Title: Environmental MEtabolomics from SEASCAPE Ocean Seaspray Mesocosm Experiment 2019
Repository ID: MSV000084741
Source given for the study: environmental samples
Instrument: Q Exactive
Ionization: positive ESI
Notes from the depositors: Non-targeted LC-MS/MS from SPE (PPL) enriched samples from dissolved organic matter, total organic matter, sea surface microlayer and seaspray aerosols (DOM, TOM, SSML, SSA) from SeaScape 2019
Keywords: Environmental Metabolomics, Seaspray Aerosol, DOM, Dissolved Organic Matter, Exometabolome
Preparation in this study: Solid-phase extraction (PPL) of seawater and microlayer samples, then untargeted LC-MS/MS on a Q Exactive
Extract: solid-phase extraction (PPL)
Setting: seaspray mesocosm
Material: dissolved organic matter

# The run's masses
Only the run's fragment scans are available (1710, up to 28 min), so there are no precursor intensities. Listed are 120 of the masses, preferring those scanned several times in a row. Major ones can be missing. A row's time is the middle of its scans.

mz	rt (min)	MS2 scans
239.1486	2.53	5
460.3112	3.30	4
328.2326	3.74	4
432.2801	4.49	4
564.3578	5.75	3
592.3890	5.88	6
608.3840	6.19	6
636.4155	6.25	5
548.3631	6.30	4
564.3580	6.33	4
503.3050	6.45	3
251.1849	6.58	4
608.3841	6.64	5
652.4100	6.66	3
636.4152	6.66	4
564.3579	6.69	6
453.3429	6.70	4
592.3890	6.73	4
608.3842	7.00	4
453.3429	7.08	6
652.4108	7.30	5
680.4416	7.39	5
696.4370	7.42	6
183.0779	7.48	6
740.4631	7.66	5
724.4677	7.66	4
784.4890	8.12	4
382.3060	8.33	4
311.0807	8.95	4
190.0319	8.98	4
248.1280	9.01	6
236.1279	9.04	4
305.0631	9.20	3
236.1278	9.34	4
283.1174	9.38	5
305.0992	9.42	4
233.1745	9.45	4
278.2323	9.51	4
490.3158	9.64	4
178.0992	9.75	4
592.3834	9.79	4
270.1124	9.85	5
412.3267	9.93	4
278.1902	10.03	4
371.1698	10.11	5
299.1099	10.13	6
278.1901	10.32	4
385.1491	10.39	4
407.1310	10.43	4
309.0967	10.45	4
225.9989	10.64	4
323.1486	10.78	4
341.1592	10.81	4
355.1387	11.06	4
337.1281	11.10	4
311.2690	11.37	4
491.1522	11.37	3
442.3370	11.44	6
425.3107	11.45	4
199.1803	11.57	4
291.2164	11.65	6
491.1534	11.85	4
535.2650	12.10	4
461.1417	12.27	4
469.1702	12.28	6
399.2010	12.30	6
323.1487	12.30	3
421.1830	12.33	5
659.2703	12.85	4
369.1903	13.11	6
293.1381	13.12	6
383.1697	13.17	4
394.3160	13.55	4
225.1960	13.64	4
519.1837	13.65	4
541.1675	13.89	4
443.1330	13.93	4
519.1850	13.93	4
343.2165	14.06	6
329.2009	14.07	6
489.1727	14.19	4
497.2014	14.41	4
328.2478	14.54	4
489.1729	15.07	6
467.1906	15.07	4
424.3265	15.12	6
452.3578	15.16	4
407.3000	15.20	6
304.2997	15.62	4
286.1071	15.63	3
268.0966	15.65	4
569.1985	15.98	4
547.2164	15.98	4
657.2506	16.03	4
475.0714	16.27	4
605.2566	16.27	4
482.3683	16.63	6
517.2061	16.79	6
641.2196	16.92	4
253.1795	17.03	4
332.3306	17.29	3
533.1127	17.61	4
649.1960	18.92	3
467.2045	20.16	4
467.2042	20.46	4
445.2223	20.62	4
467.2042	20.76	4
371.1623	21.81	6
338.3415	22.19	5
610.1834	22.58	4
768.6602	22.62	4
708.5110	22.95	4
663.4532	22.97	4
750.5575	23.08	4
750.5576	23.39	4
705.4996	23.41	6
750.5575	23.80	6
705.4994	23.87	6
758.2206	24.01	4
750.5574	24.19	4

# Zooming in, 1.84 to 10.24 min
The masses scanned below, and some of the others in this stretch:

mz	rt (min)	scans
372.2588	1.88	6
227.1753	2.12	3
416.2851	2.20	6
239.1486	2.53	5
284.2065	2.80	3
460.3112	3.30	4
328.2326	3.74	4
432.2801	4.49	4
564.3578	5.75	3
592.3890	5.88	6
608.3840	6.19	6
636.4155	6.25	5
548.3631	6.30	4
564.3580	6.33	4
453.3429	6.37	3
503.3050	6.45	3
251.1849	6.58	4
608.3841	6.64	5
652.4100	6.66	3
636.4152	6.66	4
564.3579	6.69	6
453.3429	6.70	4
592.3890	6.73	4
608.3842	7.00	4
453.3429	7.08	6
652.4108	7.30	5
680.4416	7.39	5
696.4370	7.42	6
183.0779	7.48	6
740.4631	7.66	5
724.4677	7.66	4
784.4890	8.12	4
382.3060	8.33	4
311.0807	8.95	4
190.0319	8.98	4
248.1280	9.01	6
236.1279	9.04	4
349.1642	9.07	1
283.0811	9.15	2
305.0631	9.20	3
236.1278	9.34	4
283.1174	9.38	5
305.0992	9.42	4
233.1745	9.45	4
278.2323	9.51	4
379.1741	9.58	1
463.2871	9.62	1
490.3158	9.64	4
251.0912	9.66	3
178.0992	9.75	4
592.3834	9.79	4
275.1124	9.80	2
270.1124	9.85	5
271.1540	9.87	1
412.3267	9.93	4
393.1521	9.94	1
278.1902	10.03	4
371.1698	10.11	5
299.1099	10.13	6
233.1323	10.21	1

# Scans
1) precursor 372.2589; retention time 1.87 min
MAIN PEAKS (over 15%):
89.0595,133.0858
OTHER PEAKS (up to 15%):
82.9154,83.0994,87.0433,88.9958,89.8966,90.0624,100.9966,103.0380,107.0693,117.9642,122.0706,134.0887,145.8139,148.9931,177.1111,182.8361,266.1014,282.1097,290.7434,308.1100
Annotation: Ion C16H38NO8+, likely [M+NH4]+ of C16H34O8; structure open. Class: Organooxygen compounds.
Fragment ions: 177.1111 = C8H17O4+; 133.0858 = C6H13O3+; 107.0693 = C4H11O3+; 103.0380 = C4H7O3+; 89.0595 = C4H9O2+; 87.0433 = C4H7O2+

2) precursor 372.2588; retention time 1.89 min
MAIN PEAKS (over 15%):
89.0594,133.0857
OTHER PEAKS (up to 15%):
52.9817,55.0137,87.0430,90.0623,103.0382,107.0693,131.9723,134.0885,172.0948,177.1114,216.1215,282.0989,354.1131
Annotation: Ion C16H38NO8+, likely [M+NH4]+ of C16H34O8; structure open. Class: Organooxygen compounds.
Fragment ions: 177.1114 = C8H17O4+; 133.0857 = C6H13O3+; 107.0693 = C4H11O3+; 103.0382 = C4H7O3+; 89.0594 = C4H9O2+

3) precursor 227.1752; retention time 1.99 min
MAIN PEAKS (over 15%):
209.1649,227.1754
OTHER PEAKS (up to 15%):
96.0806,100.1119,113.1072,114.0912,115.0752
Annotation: Ion formula C12H23N2O2+; adduct and structure open.
Fragment ions: 227.1754 = C12H23N2O2+ (precursor); 209.1649 = C12H21N2O+ (H2O lost); 115.0752 = C6H11O2+; 114.0912 = C6H12NO+; 113.1072 = C6H13N2+; 100.1119 = C6H14N+; 96.0806 = C6H10N+

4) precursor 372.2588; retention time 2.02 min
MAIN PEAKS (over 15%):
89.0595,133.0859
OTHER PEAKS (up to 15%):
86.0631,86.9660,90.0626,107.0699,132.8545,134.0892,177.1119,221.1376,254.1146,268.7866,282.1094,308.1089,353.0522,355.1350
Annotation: Ion C16H38NO8+, likely [M+NH4]+ of C16H34O8; structure open. Class: Organooxygen compounds.
Fragment ions: 177.1119 = C8H17O4+; 133.0859 = C6H13O3+; 107.0699 = C4H11O3+; 89.0595 = C4H9O2+

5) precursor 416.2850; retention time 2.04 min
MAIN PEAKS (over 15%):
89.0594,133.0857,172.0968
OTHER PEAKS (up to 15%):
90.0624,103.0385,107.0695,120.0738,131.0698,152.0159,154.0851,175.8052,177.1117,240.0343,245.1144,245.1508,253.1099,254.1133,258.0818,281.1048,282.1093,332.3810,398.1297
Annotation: Ion formula C18H42NO9+; adduct and structure open. Class: Organooxygen compounds.
Fragment ions: 177.1117 = C8H17O4+; 172.0968 = C8H14NO3+; 154.0851 = C8H12NO2+; 133.0857 = C6H13O3+; 107.0695 = C4H11O3+; 103.0385 = C4H7O3+; 89.0594 = C4H9O2+

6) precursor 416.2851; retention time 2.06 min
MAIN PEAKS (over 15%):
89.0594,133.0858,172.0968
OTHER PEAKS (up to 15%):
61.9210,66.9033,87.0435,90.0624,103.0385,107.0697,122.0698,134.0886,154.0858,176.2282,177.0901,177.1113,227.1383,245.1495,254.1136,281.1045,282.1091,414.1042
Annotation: Ion formula C18H42NO9+; adduct and structure open. Class: Organooxygen compounds.
Fragment ions: 177.1113 = C8H17O4+; 172.0968 = C8H14NO3+; 154.0858 = C8H12NO2+; 133.0858 = C6H13O3+; 107.0697 = C4H11O3+; 103.0385 = C4H7O3+; 89.0594 = C4H9O2+; 87.0435 = C4H7O2+

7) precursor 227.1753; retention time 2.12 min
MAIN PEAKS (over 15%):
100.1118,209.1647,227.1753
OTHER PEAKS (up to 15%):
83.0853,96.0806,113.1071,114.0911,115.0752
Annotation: Ion formula C12H23N2O2+; adduct and structure open.
Fragment ions: 227.1753 = C12H23N2O2+ (precursor); 209.1647 = C12H21N2O+ (H2O lost); 114.0911 = C6H12NO+; 113.1071 = C6H13N2+; 100.1118 = C6H14N+; 96.0806 = C6H10N+

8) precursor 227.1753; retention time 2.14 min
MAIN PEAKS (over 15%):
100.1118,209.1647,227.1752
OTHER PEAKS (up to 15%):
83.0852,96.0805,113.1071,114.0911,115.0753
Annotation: Ion formula C12H23N2O2+; adduct and structure open.
Fragment ions: 227.1752 = C12H23N2O2+ (precursor); 209.1647 = C12H21N2O+ (H2O lost); 114.0911 = C6H12NO+; 113.1071 = C6H13N2+; 100.1118 = C6H14N+; 96.0805 = C6H10N+

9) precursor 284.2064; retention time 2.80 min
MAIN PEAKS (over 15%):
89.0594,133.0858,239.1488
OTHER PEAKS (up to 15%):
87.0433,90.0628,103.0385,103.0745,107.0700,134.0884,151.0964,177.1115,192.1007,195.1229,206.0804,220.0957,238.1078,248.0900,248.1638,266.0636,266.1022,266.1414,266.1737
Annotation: Ion C12H30NO6+, likely [M+NH4]+ of C12H26O6; structure open. Class: Organooxygen compounds.
Structure candidates for C12H26O6 [M+NH4]+, most likely first: 3,6,9,12,15-Pentaoxaheptadecan-1-ol, CCOCCOCCOCCOCCOCCO 41%; not listed 59%
Fragment ions: 239.1488 = C10H23O6+ (C2H7N lost); 195.1229 = C8H19O5+ (C4H11NO lost); 151.0964 = C6H15O4+; 133.0858 = C6H13O3+; 107.0700 = C4H11O3+; 103.0385 = C4H7O3+; 89.0594 = C4H9O2+

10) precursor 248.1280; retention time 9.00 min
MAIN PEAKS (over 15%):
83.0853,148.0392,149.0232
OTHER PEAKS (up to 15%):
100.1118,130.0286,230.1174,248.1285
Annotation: [M+H]+ of C14H17NO3, probably 2-(cyclohexylcarbamoyl)benzoic acid, O=C(O)c1ccccc1C(=O)NC1CCCCC1. Class: Benzene and substituted derivatives.
Structure candidates for C14H17NO3 [M+H]+, most likely first: 2-(cyclohexylcarbamoyl)benzoic acid, O=C(O)c1ccccc1C(=O)NC1CCCCC1 76%; not listed 24%
Fragment ions: 248.1285 = C14H18NO3+ (precursor); 230.1174 = C14H16NO2+ (H2O lost); 149.0232 = C8H5O3+ (C6H13N lost); 148.0392 = C8H6NO2+; 100.1118 = C6H14N+; 83.0853 = C6H11+

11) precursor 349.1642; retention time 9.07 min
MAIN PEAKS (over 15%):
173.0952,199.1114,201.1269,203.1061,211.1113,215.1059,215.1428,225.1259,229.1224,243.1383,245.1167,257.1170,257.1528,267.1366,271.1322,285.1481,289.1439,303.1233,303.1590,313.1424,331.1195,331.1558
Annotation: Ion C19H25O6+, likely [M+H]+ of C19H24O6; structure open.
Fragment ions: 313.1424 = C19H21O4+ (2 H2O lost); 303.1590 = C18H23O4+ (CH2O2 lost); 289.1439 = C17H21O4+ (C2H4O2 lost); 285.1481 = C18H21O3+ (CH2O2 + H2O lost); 271.1322 = C17H19O3+ (C2H6O3 lost); 267.1366 = C18H19O2+; 257.1528 = C17H21O2+ (C2H4O4 lost); 257.1170 = C16H17O3+ (C3H8O3 lost); 245.1167 = C15H17O3+; 243.1383 = C16H19O2+; 229.1224 = C15H17O2+; 215.1428 = C15H19O+; 215.1059 = C14H15O2+; 211.1113 = C15H15O+; 203.1061 = C13H15O2+; 201.1269 = C14H17O+; 199.1114 = C14H15O+; 173.0952 = C12H13O+

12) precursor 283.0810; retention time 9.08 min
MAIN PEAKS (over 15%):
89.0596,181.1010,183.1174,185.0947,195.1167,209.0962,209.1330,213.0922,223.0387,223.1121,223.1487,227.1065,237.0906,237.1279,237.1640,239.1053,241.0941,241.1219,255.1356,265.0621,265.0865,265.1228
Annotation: Ion formula C13H15O7+; adduct and structure open. A better scan would help confirm this.

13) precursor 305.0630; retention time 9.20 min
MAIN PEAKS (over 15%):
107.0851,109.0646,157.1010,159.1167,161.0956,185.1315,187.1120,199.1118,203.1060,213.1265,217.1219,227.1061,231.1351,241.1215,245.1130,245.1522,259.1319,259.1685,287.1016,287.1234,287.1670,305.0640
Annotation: Tentative composition C13H14NaO7+. Another ion of the same compound would help confirm this.

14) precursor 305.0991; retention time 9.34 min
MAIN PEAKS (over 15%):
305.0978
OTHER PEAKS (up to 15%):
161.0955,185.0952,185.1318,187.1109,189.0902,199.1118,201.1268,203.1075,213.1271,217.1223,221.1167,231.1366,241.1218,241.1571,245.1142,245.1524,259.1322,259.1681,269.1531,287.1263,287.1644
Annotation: Tentative composition C14H18NaO6+. A better scan would help confirm this.

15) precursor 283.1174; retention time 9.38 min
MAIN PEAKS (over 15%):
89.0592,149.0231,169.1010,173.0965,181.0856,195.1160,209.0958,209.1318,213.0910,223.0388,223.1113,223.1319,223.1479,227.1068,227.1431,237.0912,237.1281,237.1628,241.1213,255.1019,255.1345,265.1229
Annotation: Tentative composition C14H19O6+. A better scan would help confirm this.

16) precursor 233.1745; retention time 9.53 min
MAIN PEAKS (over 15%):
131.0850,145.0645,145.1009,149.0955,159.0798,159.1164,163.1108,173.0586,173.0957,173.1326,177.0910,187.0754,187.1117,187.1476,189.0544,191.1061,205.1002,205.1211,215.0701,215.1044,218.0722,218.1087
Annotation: No confident match or formula.

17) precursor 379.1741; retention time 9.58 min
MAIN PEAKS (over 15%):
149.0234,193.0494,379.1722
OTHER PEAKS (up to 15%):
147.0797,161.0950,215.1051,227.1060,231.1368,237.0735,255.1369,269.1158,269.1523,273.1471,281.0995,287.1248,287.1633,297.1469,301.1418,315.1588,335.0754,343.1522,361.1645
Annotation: Ion C20H27O7+, likely [M+H]+ of C20H26O7; structure open.
Fragment ions: 379.1722 = C20H27O7+ (precursor); 361.1645 = C20H25O6+ (H2O lost); 343.1522 = C20H23O5+ (2 H2O lost); 315.1588 = C19H23O4+ (CH2O2 + H2O lost); 301.1418 = C18H21O4+ (C2H6O3 lost); 297.1469 = C19H21O3+; 287.1633 = C18H23O3+ (C2H4O4 lost); 273.1471 = C17H21O3+; 269.1523 = C18H21O2+; 269.1158 = C17H17O3+; 255.1369 = C17H19O2+; 231.1368 = C15H19O2+; 227.1060 = C15H15O2+; 193.0494 = C10H9O4+; 161.0950 = C11H13O+; 149.0234 = C8H5O3+; 147.0797 = C10H11O+

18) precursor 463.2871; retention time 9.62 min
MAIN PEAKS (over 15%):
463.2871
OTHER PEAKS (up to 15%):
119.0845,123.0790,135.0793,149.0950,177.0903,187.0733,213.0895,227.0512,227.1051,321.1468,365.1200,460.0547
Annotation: Tentative composition C21H44NaO9+. Another ion of the same compound would help confirm this.

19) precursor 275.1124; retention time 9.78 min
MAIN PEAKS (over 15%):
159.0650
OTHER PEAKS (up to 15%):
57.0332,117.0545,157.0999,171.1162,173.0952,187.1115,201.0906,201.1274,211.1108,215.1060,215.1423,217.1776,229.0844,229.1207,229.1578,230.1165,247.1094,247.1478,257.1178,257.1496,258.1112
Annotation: Tentative composition C12H19O7+.
Structure candidates for C12H18O7 [M+H]+, most likely first: 2,3-diacetyloxypropyl 4-oxopentanoate, CC(=O)CCC(=O)OCC(COC(C)=O)OC(C)=O 9%; CC(=O)CCC(=O)OC(COC(C)=O)COC(C)=O (in silico) 8%; not listed 83%
Fragment ions: 159.0650 = C7H11O4+; 117.0545 = C5H9O3+; 57.0332 = C3H5O+

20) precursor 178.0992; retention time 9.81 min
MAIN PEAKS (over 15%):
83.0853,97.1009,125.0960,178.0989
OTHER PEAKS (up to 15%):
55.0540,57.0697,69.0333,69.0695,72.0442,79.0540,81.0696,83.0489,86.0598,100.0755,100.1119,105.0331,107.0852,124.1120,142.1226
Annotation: [M+H]+ of C8H16ClNO; best candidate, uncertain: 8-chlorooctanamide, NC(=O)CCCCCCCCl. Class: Fatty Acyls.
Structure candidates for C8H16ClNO [M+H]+, most likely first: 8-chlorooctanamide, NC(=O)CCCCCCCCl 64%; not listed 36%
Fragment ions: 178.0989 = C8H17ClNO+ (precursor); 142.1226 = C8H16NO+ (HCl lost); 124.1120 = C8H14N+; 100.1119 = C6H14N+ (C2H3ClO lost); 100.0755 = C5H10NO+ (C3H7Cl lost); 97.1009 = C7H13+ (CH4ClNO lost); 86.0598 = C4H8NO+ (C4H9Cl lost); 83.0853 = C6H11+ (C2H6ClNO lost); 81.0696 = C6H9+; 79.0540 = C6H7+; 69.0695 = C5H9+; 69.0333 = C4H5O+; 57.0697 = C4H9+; 55.0540 = C4H7+

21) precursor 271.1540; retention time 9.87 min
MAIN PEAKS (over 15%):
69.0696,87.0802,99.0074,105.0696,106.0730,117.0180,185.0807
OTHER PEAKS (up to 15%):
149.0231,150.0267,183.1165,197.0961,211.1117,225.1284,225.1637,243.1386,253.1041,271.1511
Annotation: Tentative composition C14H23O5+.
Fragment ions: 271.1511 = C14H23O5+ (precursor); 185.0807 = C9H13O4+ (C5H10O lost); 149.0231 = C8H5O3+; 117.0180 = C4H5O4+; 105.0696 = C8H9+; 99.0074 = C4H3O3+; 87.0802 = C5H11O+; 69.0696 = C5H9+

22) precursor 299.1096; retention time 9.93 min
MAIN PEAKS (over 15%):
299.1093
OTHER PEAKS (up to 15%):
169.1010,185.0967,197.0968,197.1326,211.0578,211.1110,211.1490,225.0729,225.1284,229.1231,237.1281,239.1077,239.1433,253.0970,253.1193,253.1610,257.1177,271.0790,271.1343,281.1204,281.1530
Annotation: Ion formula C12H20NaO7+; adduct and structure open. A better scan would help confirm this.

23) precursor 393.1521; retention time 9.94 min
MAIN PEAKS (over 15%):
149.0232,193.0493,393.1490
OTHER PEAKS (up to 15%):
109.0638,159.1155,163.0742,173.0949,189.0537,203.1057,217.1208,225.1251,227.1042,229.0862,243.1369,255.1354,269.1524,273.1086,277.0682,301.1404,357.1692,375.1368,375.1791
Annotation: Ion C18H26NaO8+, likely [M+Na]+ of C18H26O8; structure open. Class: Benzene and substituted derivatives. A better scan would help confirm this.
Fragment ions: 393.1490 = C18H26NaO8+ (precursor); 301.1404 = C16H22NaO4+ (C2H4O4 lost); 277.0682 = C12H14NaO6+; 273.1086 = C14H18NaO4+; 255.1354 = C15H20NaO2+; 243.1369 = C16H19O2+; 227.1042 = C13H16NaO2+; 225.1251 = C14H18NaO+; 217.1208 = C14H17O2+; 203.1057 = C13H15O2+; 193.0493 = C10H9O4+; 189.0537 = C11H9O3+; 173.0949 = C12H13O+; 163.0742 = C10H11O2+; 149.0232 = C8H5O3+; 109.0638 = C7H9O+

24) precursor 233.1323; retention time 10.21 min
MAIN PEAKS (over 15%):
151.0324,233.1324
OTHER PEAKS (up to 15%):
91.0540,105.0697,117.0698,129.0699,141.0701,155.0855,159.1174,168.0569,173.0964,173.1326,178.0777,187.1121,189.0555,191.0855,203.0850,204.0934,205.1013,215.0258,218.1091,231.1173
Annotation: Tentative composition C18H17+.
Fragment ions: 233.1324 = C18H17+ (precursor); 218.1091 = C17H14+•; 205.1013 = C16H13+ (C2H4 lost); 204.0934 = C16H12+•; 191.0855 = C15H11+ (C3H6 lost); 155.0855 = C12H11+ (C6H6 lost); 117.0698 = C9H9+; 105.0697 = C8H9+; 91.0540 = C7H7+

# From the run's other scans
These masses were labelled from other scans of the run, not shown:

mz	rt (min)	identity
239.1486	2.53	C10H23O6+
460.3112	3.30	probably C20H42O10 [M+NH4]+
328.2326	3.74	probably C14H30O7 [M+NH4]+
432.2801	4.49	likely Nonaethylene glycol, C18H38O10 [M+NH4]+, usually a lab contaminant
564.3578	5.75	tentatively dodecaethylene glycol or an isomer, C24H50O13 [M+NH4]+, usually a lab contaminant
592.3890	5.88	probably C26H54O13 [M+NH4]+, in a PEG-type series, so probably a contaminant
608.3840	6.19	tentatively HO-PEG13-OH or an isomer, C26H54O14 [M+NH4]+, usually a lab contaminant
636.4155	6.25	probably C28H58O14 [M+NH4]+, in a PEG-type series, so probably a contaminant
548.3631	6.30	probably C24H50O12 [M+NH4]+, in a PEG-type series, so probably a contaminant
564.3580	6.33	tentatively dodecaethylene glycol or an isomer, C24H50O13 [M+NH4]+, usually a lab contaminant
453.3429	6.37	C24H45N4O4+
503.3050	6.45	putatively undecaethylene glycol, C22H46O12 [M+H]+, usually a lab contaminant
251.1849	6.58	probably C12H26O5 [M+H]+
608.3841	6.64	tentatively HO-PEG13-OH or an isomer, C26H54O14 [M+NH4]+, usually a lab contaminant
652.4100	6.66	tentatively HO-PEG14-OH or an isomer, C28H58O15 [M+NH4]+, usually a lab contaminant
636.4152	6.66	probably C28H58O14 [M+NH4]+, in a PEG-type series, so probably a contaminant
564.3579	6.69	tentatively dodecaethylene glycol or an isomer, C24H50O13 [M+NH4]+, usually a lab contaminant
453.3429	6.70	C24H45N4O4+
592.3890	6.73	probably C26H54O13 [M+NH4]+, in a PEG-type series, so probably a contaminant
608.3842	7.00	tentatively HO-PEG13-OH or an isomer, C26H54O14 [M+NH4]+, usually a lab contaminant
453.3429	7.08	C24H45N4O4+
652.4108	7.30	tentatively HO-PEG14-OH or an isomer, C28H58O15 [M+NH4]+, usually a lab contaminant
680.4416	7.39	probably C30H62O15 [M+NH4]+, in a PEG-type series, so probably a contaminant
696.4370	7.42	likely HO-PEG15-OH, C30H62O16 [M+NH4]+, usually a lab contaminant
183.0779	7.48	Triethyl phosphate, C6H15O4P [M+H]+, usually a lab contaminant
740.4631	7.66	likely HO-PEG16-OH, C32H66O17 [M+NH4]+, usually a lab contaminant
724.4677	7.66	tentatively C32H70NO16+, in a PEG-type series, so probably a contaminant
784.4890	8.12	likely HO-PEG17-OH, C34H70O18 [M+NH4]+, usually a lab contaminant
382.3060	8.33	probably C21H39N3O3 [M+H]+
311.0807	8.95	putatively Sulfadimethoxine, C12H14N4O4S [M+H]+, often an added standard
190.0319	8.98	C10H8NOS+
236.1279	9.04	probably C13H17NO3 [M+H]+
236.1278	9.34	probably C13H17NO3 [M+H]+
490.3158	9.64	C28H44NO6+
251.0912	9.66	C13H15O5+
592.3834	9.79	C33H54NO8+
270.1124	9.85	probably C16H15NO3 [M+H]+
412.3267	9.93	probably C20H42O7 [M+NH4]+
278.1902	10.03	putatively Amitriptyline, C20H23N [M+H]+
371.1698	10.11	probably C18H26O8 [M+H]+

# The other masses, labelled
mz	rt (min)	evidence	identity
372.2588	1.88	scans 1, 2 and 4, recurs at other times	probably C16H34O8 [M+NH4]+ (perhaps background, or a peak's tail)
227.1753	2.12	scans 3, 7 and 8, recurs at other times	C12H23N2O2+ (perhaps background, or a peak's tail)
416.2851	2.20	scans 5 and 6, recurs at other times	C18H42NO9+ (perhaps background, or a peak's tail)
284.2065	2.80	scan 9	probably C12H26O6 [M+NH4]+
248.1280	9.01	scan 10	likely 2-(cyclohexylcarbamoyl)benzoic acid, C14H17NO3 [M+H]+
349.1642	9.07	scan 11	probably C19H24O6 [M+H]+
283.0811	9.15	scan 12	probably C13H15O7+
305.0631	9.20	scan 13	tentatively C13H14NaO7+
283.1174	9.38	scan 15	tentatively C14H19O6+
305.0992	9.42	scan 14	tentatively C14H18NaO6+
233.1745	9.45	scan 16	unknown
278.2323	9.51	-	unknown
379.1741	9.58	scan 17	probably C20H26O7 [M+H]+
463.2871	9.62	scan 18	tentatively C21H44NaO9+
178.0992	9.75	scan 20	tentatively 8-chlorooctanamide, C8H16ClNO [M+H]+
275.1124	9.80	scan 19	tentatively C12H19O7+
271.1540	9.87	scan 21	tentatively C14H23O5+
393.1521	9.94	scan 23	probably C18H26O8 [M+Na]+
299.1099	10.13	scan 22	probably C12H20NaO7+
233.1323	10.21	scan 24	tentatively C18H17+